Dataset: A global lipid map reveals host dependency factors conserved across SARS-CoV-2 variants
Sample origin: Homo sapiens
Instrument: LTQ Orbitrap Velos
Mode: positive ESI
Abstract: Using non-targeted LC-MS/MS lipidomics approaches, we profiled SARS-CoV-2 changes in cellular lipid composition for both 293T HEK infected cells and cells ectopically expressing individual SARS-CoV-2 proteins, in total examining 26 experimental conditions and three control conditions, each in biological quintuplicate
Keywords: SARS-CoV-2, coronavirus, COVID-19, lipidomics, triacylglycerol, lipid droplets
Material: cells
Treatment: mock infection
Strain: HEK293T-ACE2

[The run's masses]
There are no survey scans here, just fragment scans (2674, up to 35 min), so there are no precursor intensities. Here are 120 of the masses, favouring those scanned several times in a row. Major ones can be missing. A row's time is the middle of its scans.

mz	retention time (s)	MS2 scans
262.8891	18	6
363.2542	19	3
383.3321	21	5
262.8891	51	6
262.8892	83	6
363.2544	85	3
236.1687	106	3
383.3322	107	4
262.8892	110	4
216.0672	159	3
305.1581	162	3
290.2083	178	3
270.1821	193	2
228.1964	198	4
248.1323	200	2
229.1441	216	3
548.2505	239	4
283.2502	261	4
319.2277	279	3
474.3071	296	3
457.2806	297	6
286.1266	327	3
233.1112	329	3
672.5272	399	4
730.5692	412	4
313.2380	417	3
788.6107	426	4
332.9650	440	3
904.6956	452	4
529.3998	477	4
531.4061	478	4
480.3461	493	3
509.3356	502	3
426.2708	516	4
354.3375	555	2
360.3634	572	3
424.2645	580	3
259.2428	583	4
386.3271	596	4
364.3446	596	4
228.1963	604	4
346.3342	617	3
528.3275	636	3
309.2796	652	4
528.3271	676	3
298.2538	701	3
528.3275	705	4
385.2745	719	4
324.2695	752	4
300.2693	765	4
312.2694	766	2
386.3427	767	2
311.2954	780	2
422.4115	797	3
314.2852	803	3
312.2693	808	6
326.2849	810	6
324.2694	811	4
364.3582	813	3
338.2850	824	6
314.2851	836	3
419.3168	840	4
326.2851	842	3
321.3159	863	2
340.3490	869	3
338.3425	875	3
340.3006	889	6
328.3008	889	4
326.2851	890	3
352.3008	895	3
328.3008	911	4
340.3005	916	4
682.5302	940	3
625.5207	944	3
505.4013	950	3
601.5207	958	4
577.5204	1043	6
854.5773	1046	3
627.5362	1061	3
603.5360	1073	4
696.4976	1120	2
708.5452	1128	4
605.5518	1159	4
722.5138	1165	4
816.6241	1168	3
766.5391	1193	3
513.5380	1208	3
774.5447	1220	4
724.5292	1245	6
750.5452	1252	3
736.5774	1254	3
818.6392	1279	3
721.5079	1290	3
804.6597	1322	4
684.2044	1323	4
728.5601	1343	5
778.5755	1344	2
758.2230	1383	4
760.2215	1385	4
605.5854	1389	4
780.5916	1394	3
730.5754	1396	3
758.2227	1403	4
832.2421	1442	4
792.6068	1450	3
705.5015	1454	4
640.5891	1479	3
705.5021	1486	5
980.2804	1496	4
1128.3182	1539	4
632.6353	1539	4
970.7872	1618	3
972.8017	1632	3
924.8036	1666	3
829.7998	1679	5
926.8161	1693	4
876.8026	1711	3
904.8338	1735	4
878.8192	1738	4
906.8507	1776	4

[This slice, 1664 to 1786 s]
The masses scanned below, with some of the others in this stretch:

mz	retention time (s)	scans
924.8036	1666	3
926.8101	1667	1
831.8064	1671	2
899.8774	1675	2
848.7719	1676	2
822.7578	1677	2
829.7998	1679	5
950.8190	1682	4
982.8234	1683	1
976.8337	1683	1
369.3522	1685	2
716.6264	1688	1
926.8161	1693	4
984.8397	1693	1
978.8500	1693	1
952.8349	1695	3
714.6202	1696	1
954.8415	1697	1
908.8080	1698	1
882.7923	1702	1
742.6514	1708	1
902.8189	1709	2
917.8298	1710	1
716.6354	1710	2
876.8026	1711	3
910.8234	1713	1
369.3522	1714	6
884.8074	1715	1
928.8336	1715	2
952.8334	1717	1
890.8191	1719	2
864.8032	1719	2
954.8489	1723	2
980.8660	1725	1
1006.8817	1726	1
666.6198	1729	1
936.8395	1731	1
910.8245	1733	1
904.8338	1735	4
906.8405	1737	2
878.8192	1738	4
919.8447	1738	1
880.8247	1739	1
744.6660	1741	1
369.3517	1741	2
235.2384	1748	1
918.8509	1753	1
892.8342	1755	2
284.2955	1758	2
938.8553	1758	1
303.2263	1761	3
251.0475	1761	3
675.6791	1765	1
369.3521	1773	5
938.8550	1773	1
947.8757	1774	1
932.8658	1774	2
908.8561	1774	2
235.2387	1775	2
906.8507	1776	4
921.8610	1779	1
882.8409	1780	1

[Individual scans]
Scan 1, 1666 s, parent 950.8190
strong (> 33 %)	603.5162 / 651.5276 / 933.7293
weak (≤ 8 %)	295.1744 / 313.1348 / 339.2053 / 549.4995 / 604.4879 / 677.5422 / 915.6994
Composition C61H108NO6+; not identified further.

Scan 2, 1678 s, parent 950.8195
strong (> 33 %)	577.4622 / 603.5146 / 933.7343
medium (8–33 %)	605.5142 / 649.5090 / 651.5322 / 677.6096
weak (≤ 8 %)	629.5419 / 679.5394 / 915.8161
Best ion formula, uncertain: C61H108NO6+.
Peaks:
m/z 677.6096 C43H81O5+
m/z 605.5142 C38H69O5+
m/z 603.5146 C42H67O2+
m/z 577.4622 C39H61O3+

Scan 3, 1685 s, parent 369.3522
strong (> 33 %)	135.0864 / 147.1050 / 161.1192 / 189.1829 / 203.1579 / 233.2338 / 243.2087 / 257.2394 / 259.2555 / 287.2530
Composition C27H45+; not identified further. This scan alone may not settle the call. Some main peaks are unassigned, so the spectrum may be mixed.

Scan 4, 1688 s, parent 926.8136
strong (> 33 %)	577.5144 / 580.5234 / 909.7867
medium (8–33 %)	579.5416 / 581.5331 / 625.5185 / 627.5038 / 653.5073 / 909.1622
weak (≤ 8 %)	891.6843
Best ion formula, uncertain: C59H106NO6+. The selected precursor is its M+2 isotope peak.

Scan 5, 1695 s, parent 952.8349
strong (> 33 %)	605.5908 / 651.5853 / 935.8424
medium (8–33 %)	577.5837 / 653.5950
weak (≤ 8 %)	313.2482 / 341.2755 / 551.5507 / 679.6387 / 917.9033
Best ion formula, uncertain: C61H110NO6+. This scan alone may not settle the call.

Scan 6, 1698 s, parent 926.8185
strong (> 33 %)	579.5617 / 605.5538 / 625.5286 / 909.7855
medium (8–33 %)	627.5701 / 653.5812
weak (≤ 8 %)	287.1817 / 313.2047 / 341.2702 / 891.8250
Composition C59H108NO6+; not identified further. Confidence 1.00.
Peaks:
m/z 605.5538 C39H73O4+

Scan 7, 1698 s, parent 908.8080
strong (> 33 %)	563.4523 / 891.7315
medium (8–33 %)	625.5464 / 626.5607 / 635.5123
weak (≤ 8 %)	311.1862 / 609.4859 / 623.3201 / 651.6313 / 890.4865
Best ion formula, uncertain: C59H106NO5+. This scan alone may not settle the call.

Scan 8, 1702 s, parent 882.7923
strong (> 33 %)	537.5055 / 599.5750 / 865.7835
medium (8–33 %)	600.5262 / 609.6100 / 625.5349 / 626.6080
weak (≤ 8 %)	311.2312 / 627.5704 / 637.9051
Best ion formula, uncertain: C57H104NO5+.

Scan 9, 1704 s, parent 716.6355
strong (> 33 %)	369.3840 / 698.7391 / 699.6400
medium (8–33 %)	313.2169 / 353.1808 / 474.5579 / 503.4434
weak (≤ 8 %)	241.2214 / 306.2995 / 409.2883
Best ion formula, uncertain: C49H82NO2+. This scan alone may not settle the call. Some main peaks are unassigned, so the spectrum may be mixed.

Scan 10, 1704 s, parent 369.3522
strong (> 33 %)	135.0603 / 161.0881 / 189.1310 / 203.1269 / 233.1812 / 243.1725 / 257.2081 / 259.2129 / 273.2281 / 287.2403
Composition C27H45+; not identified further. This scan alone may not settle the call. Some main peaks are unassigned, so the spectrum may be mixed.

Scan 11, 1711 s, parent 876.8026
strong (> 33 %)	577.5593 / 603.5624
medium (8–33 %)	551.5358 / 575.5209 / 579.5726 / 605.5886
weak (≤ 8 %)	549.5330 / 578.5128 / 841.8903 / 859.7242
Composition C55H106NO6+; not identified further. This scan alone may not settle the call. Confidence 0.98.
Peaks:
m/z 605.5886 C40H77O3+
m/z 603.5624 C39H73NO3+•
m/z 579.5726 C38H75O3+
m/z 577.5593 C38H73O3+

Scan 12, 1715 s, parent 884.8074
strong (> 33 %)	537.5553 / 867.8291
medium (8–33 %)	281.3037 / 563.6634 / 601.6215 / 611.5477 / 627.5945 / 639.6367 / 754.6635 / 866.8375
Best ion formula, uncertain: C57H106NO5+. This scan alone may not settle the call.

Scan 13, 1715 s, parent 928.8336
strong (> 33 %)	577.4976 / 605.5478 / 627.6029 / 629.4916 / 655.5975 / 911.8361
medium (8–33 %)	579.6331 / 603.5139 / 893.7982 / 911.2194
Best ion formula, uncertain: C59H110NO6+.

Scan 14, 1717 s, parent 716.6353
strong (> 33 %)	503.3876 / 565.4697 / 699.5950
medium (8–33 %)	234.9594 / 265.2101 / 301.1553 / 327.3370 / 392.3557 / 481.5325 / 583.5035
Best ion formula, uncertain: C49H82NO2+. This scan alone may not settle the call.

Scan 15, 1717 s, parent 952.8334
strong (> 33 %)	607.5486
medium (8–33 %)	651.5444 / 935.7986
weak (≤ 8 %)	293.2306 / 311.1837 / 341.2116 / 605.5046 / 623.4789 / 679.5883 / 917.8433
Ion C61H110NO6+, likely [M+NH4]+ of C61H106O6; structure open. Confidence 0.81.
Peaks:
m/z 651.5444 C39H73NO6+•
m/z 607.5486 C42H71O2+

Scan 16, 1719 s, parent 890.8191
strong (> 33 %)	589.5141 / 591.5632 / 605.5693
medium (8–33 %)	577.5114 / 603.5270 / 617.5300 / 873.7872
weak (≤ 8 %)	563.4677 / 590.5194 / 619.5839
Composition C56H108NO6+; not identified further.

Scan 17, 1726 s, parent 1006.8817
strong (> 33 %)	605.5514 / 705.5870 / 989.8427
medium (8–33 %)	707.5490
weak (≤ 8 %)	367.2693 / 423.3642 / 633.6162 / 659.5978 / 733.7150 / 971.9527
Composition C65H116NO6+; not identified further.

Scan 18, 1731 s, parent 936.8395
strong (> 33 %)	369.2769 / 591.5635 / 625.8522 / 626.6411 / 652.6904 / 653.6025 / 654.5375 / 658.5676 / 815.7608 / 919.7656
Best ion formula, uncertain: C61H110NO5+. This scan alone may not settle the call.

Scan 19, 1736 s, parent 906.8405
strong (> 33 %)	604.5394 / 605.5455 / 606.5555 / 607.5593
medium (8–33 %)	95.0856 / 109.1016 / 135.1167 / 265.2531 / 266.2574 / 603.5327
Composition C57H110NO6+; not identified further. The selected precursor is its M+2 isotope peak.

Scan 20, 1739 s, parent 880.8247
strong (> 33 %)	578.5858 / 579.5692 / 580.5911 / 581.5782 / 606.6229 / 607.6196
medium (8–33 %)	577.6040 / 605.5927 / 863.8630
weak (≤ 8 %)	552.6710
Best ion formula, uncertain: C55H108NO6+. The selected precursor is its M+2 isotope peak.

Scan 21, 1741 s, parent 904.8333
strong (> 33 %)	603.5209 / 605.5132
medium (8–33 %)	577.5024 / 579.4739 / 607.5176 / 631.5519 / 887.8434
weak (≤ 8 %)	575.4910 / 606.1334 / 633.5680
Composition C57H110NO6+; not identified further. This scan alone may not settle the call.

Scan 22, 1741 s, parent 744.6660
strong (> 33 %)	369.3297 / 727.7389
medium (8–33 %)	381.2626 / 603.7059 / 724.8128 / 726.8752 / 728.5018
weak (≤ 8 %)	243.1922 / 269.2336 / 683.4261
Best ion formula, uncertain: C51H86NO2+. This scan alone may not settle the call. Some main peaks are unassigned, so the spectrum may be mixed.

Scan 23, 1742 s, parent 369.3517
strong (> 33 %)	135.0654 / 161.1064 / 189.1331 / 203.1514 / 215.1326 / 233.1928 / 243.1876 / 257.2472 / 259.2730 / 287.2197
Best ion formula, uncertain: C27H45+. This scan alone may not settle the call. Some main peaks are unassigned, so the spectrum may be mixed.

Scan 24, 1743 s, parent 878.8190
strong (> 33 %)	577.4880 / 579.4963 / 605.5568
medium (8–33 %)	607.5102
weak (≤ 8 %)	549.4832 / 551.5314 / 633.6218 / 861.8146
Composition C55H108NO6+; not identified further.

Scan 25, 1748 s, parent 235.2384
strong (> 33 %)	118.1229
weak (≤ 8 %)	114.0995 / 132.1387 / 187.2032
Best ion formula, uncertain: C12H31N2O2+. Confidence 0.76.
Peaks:
m/z 132.1387 C7H18NO+
m/z 118.1229 C6H16NO+

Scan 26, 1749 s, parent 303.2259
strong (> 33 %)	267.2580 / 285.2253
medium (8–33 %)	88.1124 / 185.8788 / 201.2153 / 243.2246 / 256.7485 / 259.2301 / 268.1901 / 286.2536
Best ion formula, uncertain: C13H32N2NaO4+. Another ion of the same compound would help confirm this. Some main peaks are unassigned, so the spectrum may be mixed.

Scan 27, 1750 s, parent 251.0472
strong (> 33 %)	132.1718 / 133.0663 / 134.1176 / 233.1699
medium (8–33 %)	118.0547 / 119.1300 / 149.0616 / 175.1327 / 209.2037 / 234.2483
Not annotated.

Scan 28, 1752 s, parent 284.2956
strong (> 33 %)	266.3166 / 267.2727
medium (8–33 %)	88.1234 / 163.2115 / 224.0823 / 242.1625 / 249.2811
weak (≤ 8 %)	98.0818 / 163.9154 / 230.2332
Best ion formula, uncertain: C18H38NO+.

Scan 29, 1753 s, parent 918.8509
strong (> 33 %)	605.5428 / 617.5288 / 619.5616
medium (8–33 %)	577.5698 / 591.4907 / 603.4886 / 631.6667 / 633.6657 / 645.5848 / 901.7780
Composition C58H112NO6+; not identified further.

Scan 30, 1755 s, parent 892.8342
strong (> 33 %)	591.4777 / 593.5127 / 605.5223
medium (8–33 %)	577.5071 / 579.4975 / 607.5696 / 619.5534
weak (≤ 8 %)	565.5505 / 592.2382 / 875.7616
Best ion formula, uncertain: C56H110NO6+. Some main peaks are unassigned, so the spectrum may be mixed.

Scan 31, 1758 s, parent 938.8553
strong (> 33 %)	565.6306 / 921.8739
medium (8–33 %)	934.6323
Ion C61H112NO5+, likely [M+NH4]+ of C61H108O5; structure open. Confidence 0.81.
Peaks:
m/z 565.6306 C39H81O+

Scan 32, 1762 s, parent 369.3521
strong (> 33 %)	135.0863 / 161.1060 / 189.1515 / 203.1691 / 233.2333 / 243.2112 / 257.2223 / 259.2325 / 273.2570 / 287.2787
Best ion formula, uncertain: C27H45+. Some main peaks are unassigned, so the spectrum may be mixed.

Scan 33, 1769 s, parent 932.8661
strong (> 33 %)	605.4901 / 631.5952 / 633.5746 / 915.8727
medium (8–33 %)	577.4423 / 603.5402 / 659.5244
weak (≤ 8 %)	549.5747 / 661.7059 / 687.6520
Composition C59H114NO6+; not identified further.

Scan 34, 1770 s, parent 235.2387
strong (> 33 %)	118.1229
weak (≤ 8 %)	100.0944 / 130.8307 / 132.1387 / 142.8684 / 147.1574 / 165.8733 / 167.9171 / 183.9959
Best ion formula, uncertain: C12H31N2O2+. Confidence 0.66.
Peaks:
m/z 132.1387 C7H18NO+
m/z 118.1229 C6H16NO+

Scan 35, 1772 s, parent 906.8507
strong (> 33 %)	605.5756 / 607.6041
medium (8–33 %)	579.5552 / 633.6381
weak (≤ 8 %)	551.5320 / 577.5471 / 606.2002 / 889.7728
Best ion formula, uncertain: C57H112NO6+. Confidence 0.84. Class: Glycerolipids. This scan alone may not settle the call.
Peaks:
m/z 607.6041 C40H79O3+

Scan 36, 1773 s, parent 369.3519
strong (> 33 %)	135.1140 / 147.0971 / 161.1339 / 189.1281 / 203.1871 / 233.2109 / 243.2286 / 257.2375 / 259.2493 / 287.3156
Composition C27H45+; not identified further. This scan alone may not settle the call. Some main peaks are unassigned, so the spectrum may be mixed.

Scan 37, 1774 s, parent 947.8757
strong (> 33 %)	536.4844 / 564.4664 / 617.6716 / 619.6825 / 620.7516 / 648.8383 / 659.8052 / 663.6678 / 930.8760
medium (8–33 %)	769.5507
Best ion formula, uncertain: C59H115N2O6+. Another ion of the same compound would help confirm this.

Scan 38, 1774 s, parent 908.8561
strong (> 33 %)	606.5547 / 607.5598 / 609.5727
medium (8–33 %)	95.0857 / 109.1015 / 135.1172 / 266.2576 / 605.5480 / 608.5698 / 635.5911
Best ion formula, uncertain: C57H112NO6+. The selected precursor is its M+2 isotope peak.

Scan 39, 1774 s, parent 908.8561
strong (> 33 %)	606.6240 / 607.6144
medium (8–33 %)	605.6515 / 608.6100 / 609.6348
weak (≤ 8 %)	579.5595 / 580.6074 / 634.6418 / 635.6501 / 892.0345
Composition C57H112NO6+; not identified further. The selected precursor is its M+2 isotope peak.

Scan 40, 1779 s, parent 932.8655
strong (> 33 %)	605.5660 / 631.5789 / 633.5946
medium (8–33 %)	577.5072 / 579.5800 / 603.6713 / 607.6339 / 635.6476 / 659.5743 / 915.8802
Composition C59H114NO6+; not identified further.

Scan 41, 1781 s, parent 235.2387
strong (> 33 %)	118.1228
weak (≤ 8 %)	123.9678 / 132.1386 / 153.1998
Best ion formula, uncertain: C12H31N2O2+. Confidence 0.68.
Peaks:
m/z 132.1386 C7H18NO+
m/z 118.1228 C6H16NO+

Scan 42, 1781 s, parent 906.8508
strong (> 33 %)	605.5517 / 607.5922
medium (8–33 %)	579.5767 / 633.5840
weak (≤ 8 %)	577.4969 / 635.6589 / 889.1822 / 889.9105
Composition C57H112NO6+; not identified further. This scan alone may not settle the call. Confidence 0.97.
Peaks:
m/z 633.5840 C41H77O4+
m/z 605.5517 C39H73O4+

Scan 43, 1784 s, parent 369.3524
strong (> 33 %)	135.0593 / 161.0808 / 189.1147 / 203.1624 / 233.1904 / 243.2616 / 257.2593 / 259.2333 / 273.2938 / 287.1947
Composition C27H45+; not identified further. This scan alone may not settle the call. Some main peaks are unassigned, so the spectrum may be mixed.

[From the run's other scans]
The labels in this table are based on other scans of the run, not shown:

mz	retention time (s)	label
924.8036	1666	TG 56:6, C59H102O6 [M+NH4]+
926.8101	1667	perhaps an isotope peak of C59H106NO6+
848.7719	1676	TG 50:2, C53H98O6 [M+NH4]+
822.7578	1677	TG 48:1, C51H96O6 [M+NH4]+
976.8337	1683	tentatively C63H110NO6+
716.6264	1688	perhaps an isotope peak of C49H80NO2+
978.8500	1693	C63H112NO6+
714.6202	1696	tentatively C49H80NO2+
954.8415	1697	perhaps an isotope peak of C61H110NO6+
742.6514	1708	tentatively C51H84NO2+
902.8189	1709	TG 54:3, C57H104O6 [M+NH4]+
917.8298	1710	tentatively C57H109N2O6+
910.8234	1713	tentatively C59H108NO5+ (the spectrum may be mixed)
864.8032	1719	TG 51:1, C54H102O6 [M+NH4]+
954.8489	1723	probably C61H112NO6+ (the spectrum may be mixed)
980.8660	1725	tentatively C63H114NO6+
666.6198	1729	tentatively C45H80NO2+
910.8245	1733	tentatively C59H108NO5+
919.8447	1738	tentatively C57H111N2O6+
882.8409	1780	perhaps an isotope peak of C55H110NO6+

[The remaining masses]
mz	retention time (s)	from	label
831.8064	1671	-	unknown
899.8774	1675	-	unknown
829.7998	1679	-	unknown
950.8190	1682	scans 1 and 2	probably C61H108NO6+
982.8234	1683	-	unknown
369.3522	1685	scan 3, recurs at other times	probably C27H45+ (the spectrum may be mixed) (perhaps background, or a peak's tail)
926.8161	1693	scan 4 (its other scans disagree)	perhaps an isotope peak of C59H106NO6+
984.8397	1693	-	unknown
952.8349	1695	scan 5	tentatively C61H110NO6+
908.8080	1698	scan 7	tentatively C59H106NO5+
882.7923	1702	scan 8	tentatively C57H104NO5+
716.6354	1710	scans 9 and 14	tentatively C49H82NO2+ (the spectrum may be mixed)
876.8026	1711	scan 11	probably C55H106NO6+
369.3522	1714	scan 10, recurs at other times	probably C27H45+ (the spectrum may be mixed) (perhaps background, or a peak's tail)
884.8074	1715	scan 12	tentatively C57H106NO5+
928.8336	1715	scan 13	tentatively C59H110NO6+
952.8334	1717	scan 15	probably C61H106O6 [M+NH4]+
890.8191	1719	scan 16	probably C56H108NO6+
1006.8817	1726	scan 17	probably C65H116NO6+
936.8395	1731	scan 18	tentatively C61H110NO5+
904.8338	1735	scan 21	probably C57H110NO6+
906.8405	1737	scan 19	perhaps an isotope peak of C57H110NO6+
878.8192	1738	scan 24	probably C55H108NO6+
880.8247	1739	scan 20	perhaps an isotope peak of C55H108NO6+
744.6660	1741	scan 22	tentatively C51H86NO2+ (the spectrum may be mixed)
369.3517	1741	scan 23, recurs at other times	tentatively C27H45+ (the spectrum may be mixed) (perhaps background, or a peak's tail)
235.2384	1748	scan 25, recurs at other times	tentatively C12H31N2O2+ (perhaps background, or a peak's tail)
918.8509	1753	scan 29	probably C58H112NO6+
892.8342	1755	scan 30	tentatively C56H110NO6+ (the spectrum may be mixed)
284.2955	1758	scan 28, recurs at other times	tentatively C18H38NO+ (perhaps background, or a peak's tail)
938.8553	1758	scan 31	probably C61H108O5 [M+NH4]+
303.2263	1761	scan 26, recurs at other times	tentatively C13H32N2NaO4+ (the spectrum may be mixed) (perhaps background, or a peak's tail)
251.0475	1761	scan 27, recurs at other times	unknown (perhaps background, or a peak's tail)
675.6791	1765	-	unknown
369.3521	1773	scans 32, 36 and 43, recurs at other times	tentatively C27H45+ (the spectrum may be mixed) (perhaps background, or a peak's tail)
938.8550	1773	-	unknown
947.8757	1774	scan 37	tentatively C59H115N2O6+
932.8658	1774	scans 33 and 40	probably C59H114NO6+
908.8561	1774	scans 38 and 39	perhaps an isotope peak of C57H112NO6+
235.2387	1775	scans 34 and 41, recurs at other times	tentatively C12H31N2O2+ (perhaps background, or a peak's tail)
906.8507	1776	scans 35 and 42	tentatively C57H112NO6+
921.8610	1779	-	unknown